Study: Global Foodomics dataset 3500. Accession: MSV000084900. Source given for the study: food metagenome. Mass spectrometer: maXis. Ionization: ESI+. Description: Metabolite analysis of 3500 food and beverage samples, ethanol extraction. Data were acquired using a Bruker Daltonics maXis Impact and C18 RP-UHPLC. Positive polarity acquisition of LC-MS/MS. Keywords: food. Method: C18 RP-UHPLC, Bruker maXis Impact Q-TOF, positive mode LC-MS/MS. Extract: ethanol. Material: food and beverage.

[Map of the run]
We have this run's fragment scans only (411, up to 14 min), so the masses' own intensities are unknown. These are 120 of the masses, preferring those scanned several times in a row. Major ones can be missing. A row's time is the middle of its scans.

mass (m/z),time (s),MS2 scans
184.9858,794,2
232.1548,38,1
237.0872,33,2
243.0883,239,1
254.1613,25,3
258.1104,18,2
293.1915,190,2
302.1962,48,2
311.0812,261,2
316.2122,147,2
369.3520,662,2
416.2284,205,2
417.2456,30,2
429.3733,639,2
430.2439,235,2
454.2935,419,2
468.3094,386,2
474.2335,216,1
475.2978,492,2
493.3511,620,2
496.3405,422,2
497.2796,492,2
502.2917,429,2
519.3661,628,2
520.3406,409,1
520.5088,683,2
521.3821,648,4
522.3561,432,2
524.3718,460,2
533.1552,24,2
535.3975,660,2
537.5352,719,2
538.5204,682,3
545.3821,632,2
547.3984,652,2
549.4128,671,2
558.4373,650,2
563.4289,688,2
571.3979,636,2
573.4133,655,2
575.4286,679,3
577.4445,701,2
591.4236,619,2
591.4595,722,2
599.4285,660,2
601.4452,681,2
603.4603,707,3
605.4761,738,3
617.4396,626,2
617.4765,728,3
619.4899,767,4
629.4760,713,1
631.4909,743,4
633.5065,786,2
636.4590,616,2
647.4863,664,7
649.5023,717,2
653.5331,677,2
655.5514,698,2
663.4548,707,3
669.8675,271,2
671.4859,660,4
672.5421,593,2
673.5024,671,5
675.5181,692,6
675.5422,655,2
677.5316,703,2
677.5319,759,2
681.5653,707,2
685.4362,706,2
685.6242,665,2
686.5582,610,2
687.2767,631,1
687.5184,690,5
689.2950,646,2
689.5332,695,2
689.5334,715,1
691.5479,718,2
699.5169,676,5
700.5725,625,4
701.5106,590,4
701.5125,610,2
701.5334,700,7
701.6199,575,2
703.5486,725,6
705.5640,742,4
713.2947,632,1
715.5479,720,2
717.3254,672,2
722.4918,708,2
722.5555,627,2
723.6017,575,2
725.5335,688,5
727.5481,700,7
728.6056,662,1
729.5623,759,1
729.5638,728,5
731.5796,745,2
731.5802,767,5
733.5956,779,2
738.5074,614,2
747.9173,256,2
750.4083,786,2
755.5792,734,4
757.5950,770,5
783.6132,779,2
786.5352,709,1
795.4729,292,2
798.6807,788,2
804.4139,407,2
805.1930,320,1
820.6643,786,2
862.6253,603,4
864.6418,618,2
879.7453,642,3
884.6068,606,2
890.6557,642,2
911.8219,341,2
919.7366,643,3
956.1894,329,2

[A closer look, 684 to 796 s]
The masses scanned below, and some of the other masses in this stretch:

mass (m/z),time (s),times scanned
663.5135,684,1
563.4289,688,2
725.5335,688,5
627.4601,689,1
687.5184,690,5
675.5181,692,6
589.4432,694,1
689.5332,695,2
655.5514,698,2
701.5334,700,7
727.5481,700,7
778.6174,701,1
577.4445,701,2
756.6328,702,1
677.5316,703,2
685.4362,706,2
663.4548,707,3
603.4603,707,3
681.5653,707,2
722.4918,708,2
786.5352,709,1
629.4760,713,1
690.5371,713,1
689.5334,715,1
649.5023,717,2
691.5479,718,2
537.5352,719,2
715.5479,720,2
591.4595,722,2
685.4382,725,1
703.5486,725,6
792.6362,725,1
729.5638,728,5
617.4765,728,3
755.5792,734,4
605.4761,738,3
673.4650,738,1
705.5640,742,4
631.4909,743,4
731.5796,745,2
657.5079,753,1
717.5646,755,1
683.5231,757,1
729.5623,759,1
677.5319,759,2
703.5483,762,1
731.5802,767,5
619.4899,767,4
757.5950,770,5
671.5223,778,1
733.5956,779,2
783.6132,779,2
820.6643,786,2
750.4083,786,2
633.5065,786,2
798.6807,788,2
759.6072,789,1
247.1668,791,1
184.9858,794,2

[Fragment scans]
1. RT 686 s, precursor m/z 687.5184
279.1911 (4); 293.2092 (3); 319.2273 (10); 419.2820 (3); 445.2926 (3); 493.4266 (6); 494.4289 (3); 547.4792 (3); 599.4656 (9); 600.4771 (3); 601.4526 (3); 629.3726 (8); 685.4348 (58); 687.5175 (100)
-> Ion formula probably C40H72NaO7+. This scan alone may not settle the call.

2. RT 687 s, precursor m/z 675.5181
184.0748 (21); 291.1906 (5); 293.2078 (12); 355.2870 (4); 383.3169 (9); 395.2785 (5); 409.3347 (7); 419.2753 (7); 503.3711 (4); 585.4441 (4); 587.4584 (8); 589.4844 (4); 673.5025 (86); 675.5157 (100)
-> Ion formula probably C39H72NaO7+. This ion alone may not settle the call.

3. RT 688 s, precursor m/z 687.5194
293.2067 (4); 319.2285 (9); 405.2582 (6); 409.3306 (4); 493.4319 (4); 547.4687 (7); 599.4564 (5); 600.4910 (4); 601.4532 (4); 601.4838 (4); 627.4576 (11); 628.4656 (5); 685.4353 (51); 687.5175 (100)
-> Ion formula probably C40H72NaO7+. This scan alone may not settle the call.

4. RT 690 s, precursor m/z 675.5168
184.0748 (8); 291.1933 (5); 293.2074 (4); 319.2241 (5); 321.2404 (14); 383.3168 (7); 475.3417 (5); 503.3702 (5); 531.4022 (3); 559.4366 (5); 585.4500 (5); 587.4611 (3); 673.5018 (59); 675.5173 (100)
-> Ion formula probably C39H72NaO7+. This scan alone may not settle the call.

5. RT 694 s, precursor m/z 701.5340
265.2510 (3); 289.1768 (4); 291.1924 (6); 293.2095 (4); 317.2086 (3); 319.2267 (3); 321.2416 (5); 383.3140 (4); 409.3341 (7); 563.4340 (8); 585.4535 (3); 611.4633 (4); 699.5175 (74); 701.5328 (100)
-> Ion formula probably C41H74NaO7+. This scan alone may not settle the call.

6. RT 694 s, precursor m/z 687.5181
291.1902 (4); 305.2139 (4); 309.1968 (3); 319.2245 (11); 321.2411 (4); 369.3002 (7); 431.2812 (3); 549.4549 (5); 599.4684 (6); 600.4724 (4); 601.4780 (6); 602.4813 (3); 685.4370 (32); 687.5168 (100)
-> Ion formula probably C40H72NaO7+. This scan alone may not settle the call.

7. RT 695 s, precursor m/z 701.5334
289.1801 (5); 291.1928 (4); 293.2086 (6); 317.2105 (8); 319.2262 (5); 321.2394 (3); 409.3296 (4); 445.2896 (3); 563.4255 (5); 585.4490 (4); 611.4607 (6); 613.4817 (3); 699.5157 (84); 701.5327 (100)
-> Ion formula probably C41H74NaO7+. This scan alone may not settle the call.

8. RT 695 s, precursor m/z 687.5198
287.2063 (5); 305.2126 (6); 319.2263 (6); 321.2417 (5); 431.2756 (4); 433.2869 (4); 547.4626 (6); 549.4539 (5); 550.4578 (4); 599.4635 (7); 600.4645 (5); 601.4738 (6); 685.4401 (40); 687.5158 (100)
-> Ion formula probably C40H72NaO7+. This scan alone may not settle the call.

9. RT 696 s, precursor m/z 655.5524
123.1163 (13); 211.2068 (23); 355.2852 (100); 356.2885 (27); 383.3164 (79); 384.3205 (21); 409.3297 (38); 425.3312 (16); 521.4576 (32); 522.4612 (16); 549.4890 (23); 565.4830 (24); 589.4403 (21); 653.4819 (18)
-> No confident formula. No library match.

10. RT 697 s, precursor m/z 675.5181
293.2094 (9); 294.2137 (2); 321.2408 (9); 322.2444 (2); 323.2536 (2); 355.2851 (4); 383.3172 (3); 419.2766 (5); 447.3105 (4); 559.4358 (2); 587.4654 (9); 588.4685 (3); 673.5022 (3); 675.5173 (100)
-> Ion formula probably C39H72NaO7+.
Peak assignments:
- 675.5173 precursor
- 587.4654 C35H64NaO5+ (C4H8O2 lost)
- 559.4358 C33H60NaO5+ (C6H12O2 lost)
- 447.3105 C25H44NaO5+
- 419.2766 C23H40NaO5+
- 383.3172 C23H43O4+
- 355.2851 C21H39O4+
- 321.2408 C18H34NaO3+
- 293.2094 C16H30NaO3+

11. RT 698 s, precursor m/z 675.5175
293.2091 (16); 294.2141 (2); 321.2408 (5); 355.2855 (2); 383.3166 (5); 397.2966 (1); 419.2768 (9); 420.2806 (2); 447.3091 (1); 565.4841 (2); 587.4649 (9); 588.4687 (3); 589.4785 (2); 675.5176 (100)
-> Ion formula probably C39H72NaO7+.
Peak assignments:
- 675.5176 precursor
- 587.4649 C35H64NaO5+ (C4H8O2 lost)
- 565.4841 C35H65O5+ (C4H7NaO2 lost)
- 447.3091 C25H44NaO5+
- 419.2768 C23H40NaO5+
- 397.2966 C23H41O5+
- 383.3166 C23H43O4+
- 355.2855 C21H39O4+
- 321.2408 C18H34NaO3+
- 293.2091 C16H30NaO3+

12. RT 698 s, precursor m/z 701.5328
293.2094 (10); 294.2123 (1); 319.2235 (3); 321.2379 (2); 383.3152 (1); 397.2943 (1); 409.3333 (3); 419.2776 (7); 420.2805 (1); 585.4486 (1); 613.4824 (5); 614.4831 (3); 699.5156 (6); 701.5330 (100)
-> Ion formula probably C41H74NaO7+.
Peak assignments:
- 701.5330 precursor
- 585.4486 C35H62NaO5+ (C6H12O2 lost)
- 419.2776 C23H40NaO5+
- 409.3333 C25H45O4+
- 293.2094 C16H30NaO3+

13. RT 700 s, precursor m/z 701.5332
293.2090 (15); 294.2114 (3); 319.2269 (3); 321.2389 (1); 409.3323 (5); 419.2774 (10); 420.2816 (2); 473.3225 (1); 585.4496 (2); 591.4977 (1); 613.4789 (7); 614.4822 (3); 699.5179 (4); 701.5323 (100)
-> Ion formula probably C41H74NaO7+.
Peak assignments:
- 701.5323 precursor
- 585.4496 C35H62NaO5+ (C6H12O2 lost)
- 419.2774 C23H40NaO5+
- 409.3323 C25H45O4+
- 319.2269 C20H31O3+
- 293.2090 C16H30NaO3+

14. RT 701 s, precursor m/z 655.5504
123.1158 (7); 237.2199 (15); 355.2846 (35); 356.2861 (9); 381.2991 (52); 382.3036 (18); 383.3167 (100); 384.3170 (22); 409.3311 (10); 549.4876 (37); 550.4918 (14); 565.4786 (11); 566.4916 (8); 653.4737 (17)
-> Ion formula probably C39H75O7+.
Peak assignments:
- 549.4876 C35H65O4+ (C4H10O3 lost)
- 409.3311 C25H45O4+
- 383.3167 C23H43O4+
- 355.2846 C21H39O4+

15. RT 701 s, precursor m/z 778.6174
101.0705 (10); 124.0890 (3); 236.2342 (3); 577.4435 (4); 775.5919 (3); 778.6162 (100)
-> Ion formula probably C44H85NNaO8+.

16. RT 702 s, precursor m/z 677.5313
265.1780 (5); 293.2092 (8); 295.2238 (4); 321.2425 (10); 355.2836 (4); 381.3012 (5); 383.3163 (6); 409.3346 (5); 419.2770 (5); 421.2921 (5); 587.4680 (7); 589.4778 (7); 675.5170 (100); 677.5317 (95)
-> Ion formula probably C39H74NaO7+.

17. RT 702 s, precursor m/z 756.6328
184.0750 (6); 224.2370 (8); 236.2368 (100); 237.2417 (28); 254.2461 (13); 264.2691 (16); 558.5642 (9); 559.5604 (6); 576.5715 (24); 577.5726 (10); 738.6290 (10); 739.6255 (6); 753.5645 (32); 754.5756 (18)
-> Likely the lipid HexCer 38:1;O2 (C44H85NO8, [M+H]+).
Peak assignments:
- 576.5715 C38H74NO2+ (C6H12O6 lost)
- 264.2691 C18H34N+
- 236.2368 C16H30N+
- 224.2370 C15H30N+

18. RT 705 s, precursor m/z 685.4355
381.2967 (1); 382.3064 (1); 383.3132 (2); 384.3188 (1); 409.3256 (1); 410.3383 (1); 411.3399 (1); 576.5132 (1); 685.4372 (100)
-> The ion is C42H63NaO4P+. This ion alone may not settle the call.

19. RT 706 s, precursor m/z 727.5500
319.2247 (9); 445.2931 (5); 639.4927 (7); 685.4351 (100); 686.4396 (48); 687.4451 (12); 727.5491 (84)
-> Ion formula probably C43H76NaO7+. This scan alone may not settle the call. Some main peaks are unassigned, so the spectrum may be mixed.

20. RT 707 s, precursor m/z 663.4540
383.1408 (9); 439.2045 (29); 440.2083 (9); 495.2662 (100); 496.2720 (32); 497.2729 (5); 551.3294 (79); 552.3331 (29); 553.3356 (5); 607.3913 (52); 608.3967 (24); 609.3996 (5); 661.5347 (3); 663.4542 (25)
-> C42H63O4P, seen as [M+H]+. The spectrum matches Tris(2,4-di-tert-butylphenyl)phosphate, c1(C(C)(C)C)cc(C(C)(C)C)ccc1OP(=O)(Oc1ccc(C(C)(C)C)cc1C(C)(C)C)Oc1ccc(C(C)(C)C)cc1C(C)(C)C (MSI level 2). Belongs to Organic phosphoric acids and derivatives.
Peak assignments:
- 663.4542 precursor
- 607.3913 C38H56O4P+ (C4H8 lost)
- 551.3294 C34H48O4P+ (C8H16 lost)
- 495.2662 C30H40O4P+ (C12H24 lost)
- 439.2045 C26H32O4P+
- 383.1408 C22H24O4P+

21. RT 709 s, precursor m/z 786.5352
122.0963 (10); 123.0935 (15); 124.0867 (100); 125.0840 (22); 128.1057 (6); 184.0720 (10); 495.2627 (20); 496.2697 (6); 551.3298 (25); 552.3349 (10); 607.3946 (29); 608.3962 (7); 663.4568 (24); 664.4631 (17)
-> Fragments with one fitting formula: 124.0867 C6H10N3+, 122.0963 C8H12N+. No confident formula. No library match.

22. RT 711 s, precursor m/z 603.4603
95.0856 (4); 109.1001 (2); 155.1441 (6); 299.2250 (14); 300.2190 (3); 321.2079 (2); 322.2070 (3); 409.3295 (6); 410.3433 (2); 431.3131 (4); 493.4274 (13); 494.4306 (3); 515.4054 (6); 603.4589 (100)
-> The ion is C35H64NaO6+.

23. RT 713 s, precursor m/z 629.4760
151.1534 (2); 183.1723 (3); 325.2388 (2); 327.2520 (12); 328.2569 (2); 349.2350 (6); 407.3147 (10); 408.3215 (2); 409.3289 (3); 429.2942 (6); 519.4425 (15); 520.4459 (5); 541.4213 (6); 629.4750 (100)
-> Ion formula probably C37H66NaO6+.
Peak assignments:
- 629.4750 precursor
- 519.4425 C33H59O4+ (C4H7NaO2 lost)
- 409.3289 C23H46NaO4+
- 407.3147 C23H44NaO4+
- 349.2350 C19H34NaO4+
- 327.2520 C17H36NaO4+
- 325.2388 C19H33O4+

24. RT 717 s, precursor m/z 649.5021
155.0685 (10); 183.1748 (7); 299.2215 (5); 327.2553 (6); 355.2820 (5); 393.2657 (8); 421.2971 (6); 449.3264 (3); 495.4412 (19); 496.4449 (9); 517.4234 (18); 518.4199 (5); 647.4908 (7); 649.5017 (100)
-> Ion formula probably C37H70NaO7+.
Peak assignments:
- 649.5017 precursor
- 517.4234 C31H58NaO4+ (C6H12O3 lost)
- 495.4412 C31H59O4+ (C6H11NaO3 lost)
- 355.2820 C19H40NaO4+
- 299.2215 C17H31O4+
- 183.1748 C12H23O+
- 155.0685 C6H12NaO3+

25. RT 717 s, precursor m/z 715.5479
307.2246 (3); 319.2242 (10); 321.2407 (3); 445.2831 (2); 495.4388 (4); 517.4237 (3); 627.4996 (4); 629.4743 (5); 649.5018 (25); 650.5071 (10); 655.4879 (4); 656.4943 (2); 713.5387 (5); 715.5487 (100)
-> Ion formula probably C42H76NaO7+.
Peak assignments:
- 715.5487 precursor
- 649.5018 C37H70NaO7+ (C5H6 lost)
- 629.4743 C37H66NaO6+ (C5H10O lost)
- 627.4996 C40H67O5+
- 517.4237 C31H58NaO4+ (C11H18O3 lost)
- 495.4388 C29H60NaO4+
- 321.2407 C18H34NaO3+
- 319.2242 C18H32NaO3+
- 307.2246 C17H32NaO3+

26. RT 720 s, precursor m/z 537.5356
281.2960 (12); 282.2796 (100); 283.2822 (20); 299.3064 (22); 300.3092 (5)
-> [M+H]+ of C34H68N2O2; a weak lead is N-[2-(hexadecanoylamino)ethyl]hexadecanamide, CCCCCCCCCCCCCCCC(=O)NCCNC(=O)CCCCCCCCCCCCCCC or something close to it. Likely class: Fatty Acyls.
Peak assignments:
- 299.3064 C18H39N2O+
- 282.2796 C18H36NO+
- 281.2960 C18H37N2+

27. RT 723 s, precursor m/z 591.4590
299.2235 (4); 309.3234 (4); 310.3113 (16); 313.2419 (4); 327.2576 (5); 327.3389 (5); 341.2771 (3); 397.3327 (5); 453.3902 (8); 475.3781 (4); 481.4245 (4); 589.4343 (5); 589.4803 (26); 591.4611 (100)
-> The ion is C34H64NaO6+.

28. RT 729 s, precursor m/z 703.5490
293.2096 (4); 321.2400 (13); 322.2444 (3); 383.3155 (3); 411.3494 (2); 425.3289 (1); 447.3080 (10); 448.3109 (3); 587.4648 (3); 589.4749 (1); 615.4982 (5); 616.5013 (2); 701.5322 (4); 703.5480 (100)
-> Ion formula probably C41H76NaO7+.
Peak assignments:
- 703.5480 precursor
- 587.4648 C35H64NaO5+ (C6H12O2 lost)
- 447.3080 C25H44NaO5+
- 383.3155 C23H43O4+
- 321.2400 C18H34NaO3+
- 293.2096 C16H30NaO3+

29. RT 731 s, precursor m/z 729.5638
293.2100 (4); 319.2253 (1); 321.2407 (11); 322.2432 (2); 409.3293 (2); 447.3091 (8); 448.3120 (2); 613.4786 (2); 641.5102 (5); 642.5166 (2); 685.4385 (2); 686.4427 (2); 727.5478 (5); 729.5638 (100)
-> Ion formula probably C43H78NaO7+.
Peak assignments:
- 729.5638 precursor
- 447.3091 C25H44NaO5+
- 409.3293 C23H46NaO4+
- 321.2407 C18H34NaO3+
- 319.2253 C18H32NaO3+
- 293.2100 C16H30NaO3+

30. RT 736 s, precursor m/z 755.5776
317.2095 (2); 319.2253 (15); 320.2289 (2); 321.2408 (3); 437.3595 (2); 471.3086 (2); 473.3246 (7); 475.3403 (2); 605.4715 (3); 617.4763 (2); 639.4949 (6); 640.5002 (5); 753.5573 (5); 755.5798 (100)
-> Ion formula probably C45H80NaO7+.
Peak assignments:
- 755.5798 precursor
- 639.4949 C39H68NaO5+ (C6H12O2 lost)
- 617.4763 C36H66NaO6+ (C9H14O lost)
- 475.3403 C27H48NaO5+
- 473.3246 C27H46NaO5+
- 471.3086 C27H44NaO5+
- 437.3595 C25H50NaO4+
- 321.2408 C18H34NaO3+
- 319.2253 C18H32NaO3+
- 317.2095 C18H30NaO3+

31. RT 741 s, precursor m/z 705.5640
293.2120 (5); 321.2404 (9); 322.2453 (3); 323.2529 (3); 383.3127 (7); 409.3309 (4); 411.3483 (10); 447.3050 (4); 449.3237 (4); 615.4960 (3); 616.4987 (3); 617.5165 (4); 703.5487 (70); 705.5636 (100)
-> Ion formula probably C41H78NaO7+. This scan alone may not settle the call.

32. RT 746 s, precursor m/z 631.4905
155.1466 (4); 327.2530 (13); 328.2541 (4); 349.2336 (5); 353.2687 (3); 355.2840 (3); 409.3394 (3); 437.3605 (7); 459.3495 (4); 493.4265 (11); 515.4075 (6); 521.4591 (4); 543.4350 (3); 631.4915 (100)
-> Ion formula probably C37H68NaO6+.
Peak assignments:
- 631.4915 precursor
- 521.4591 C33H61O4+ (C4H7NaO2 lost)
- 515.4075 C31H56NaO4+ (C6H12O2 lost)
- 493.4265 C31H57O4+ (C6H11NaO2 lost)
- 437.3605 C25H50NaO4+ (C12H18O2 lost)
- 355.2840 C21H39O4+
- 353.2687 C21H37O4+
- 327.2530 C19H35O4+

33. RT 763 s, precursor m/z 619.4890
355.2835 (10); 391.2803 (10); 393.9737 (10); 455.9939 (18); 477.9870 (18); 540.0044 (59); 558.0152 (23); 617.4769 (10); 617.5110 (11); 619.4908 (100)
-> The ion is C36H68NaO6+. This scan alone may not settle the call. Some main peaks are unassigned, so the spectrum may be mixed.

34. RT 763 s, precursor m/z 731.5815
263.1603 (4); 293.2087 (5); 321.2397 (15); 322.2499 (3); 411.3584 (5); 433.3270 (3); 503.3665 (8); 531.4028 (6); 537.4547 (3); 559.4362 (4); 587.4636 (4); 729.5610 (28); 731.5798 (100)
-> Ion formula probably C43H80NaO7+.

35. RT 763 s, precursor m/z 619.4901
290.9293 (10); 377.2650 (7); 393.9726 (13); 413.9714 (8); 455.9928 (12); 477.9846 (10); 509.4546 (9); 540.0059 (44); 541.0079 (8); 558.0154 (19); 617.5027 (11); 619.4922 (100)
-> The ion is C36H68NaO6+. Some main peaks are unassigned, so the spectrum may be mixed.

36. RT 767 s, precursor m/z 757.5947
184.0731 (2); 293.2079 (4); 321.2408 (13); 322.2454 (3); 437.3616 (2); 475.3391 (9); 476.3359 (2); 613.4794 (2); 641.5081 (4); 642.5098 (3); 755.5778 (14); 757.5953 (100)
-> The ion is C45H82NaO7+.

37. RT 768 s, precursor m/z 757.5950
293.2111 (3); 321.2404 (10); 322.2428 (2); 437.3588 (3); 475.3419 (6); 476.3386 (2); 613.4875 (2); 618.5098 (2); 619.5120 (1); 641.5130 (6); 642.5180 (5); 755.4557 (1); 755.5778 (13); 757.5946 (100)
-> The ion is C45H82NaO7+.

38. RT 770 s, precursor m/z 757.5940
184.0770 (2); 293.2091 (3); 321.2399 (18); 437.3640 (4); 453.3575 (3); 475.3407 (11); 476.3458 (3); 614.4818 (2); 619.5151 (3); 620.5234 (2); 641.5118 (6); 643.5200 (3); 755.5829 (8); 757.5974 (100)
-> Ion formula probably C45H82NaO7+.
Peak assignments:
- 757.5974 precursor
- 641.5118 C39H70NaO5+ (C6H12O2 lost)
- 475.3407 C27H48NaO5+
- 437.3640 C27H49O4+
- 321.2399 C18H34NaO3+
- 293.2091 C16H30NaO3+

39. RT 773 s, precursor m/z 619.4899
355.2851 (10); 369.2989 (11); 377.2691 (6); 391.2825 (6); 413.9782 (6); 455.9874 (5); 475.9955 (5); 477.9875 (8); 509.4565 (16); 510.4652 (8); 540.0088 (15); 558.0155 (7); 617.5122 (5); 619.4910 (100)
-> C36H68NaO6+; most likely C36H68O6 as [M+Na]+. No structure assigned.

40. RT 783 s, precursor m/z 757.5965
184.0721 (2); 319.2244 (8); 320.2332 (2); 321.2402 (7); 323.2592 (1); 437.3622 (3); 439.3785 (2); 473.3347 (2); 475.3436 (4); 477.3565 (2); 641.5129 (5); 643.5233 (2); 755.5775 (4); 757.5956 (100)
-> Ion formula probably C45H82NaO7+.
Peak assignments:
- 757.5956 precursor
- 641.5129 C39H70NaO5+ (C6H12O2 lost)
- 477.3565 C27H50NaO5+
- 475.3436 C29H47O5+
- 439.3785 C27H51O4+
- 323.2592 C20H35O3+
- 321.2402 C18H34NaO3+
- 319.2244 C18H32NaO3+

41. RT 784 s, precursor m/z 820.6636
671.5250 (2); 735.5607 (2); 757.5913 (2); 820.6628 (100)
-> The ion is C47H91NNaO8+. This ion alone may not settle the call.

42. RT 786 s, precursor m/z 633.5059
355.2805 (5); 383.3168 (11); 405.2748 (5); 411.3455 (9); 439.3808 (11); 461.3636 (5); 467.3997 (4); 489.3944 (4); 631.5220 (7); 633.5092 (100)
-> Ion formula probably C37H70NaO6+. This scan alone may not settle the call.

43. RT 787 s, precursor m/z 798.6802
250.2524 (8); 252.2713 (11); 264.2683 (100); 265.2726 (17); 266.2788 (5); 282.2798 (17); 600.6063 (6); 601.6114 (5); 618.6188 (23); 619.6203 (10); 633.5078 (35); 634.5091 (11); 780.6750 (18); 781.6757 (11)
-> HexCer 18:1;O2/23:0, C47H91NO8, [M+H]+; hexosylceramide by its class-specific fragments.
Peak assignments:
- 780.6750 C47H90NO7+ (H2O lost)
- 618.6188 C41H80NO2+ (C6H12O6 lost)
- 282.2798 C18H36NO+
- 264.2683 C18H34N+

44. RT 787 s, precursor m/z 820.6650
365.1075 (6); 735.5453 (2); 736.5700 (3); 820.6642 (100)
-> Elutes with scan 43, and together they fit one molecule, C47H91NO8, as [M+H]+ there and [M+Na]+ here. So this ion is probably C47H91NNaO8+.

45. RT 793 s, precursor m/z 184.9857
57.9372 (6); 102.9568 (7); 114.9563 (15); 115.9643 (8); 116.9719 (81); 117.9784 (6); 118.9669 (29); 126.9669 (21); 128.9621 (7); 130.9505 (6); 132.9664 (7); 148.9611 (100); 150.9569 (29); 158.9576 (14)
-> Reads as inorganic or metal-containing ion.

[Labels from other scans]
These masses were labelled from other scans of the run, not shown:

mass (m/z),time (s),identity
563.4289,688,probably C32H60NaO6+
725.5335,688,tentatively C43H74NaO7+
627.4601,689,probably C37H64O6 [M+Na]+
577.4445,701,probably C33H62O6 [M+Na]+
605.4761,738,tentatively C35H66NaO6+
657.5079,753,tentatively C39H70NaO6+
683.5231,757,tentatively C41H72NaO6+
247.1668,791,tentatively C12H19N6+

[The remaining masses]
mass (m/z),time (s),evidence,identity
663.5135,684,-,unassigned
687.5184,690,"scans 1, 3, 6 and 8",tentatively C40H72NaO7+
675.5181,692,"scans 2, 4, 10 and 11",tentatively C39H72NaO7+
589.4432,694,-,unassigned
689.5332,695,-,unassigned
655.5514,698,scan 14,tentatively C39H75O7+
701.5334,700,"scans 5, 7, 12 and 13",tentatively C41H74NaO7+
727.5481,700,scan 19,tentatively C43H76NaO7+ (the spectrum may be mixed)
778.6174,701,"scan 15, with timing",probably [M+Na]+ of the molecule that gives 756.6328 (likely HexCer 38:1;O2)
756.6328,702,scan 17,"likely HexCer 38:1;O2, C44H85NO8 [M+H]+"
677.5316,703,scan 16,tentatively C39H74NaO7+
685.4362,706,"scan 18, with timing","probably [M+Na]+ of the molecule that gives 663.4548 (putatively Tris(2,4-di-tert-butylphenyl)phosphate), usually a lab contaminant"
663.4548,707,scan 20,"putatively Tris(2,4-di-tert-butylphenyl)phosphate, C42H63O4P [M+H]+, usually a lab contaminant"
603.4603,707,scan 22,probably C35H64NaO6+
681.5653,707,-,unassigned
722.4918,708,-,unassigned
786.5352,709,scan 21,unassigned
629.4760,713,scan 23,tentatively C37H66NaO6+
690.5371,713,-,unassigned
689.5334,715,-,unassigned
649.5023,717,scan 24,tentatively C37H70NaO7+
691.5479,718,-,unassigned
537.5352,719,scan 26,"tentatively N-[2-(hexadecanoylamino)ethyl]hexadecanamide or an isomer, C34H68N2O2 [M+H]+, usually a lab contaminant"
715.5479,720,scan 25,tentatively C42H76NaO7+
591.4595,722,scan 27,probably C34H64NaO6+
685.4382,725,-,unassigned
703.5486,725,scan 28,tentatively C41H76NaO7+
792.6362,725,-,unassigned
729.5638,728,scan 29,tentatively C43H78NaO7+
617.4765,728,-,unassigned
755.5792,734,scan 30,tentatively C45H80NaO7+
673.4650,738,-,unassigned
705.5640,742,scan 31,tentatively C41H78NaO7+
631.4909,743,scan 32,tentatively C37H68NaO6+
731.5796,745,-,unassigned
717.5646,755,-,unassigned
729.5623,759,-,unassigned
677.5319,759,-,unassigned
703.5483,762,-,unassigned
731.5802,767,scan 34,tentatively C43H80NaO7+
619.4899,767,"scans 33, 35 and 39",probably C36H68O6 [M+Na]+
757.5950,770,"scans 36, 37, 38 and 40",probably C45H82NaO7+
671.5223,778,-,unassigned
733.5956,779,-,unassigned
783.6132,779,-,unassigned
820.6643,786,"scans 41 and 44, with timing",probably [M+Na]+ of the molecule that gives 798.6807 (HexCer 18:1;O2/23:0)
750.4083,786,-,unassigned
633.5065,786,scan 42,tentatively C37H70NaO6+
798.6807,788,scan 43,"HexCer 18:1;O2/23:0, C47H91NO8 [M+H]+"
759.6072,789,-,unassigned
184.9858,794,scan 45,probably an inorganic or metal-containing ion

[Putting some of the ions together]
- At 702 s, 2 masses probably come from one molecule, likely HexCer 38:1;O2 (C44H85NO8): 756.6328 [M+H]+ and 778.6174 [M+Na]+.
- At 707 s, 2 masses probably come from one molecule, putatively Tris(2,4-di-tert-butylphenyl)phosphate (C42H63O4P), usually a lab contaminant: 663.4548 [M+H]+ and 685.4362 [M+Na]+.
- At 788 s, 2 masses probably come from one molecule, HexCer 18:1;O2/23:0 (C47H91NO8): 798.6807 [M+H]+ and 820.6643 [M+Na]+.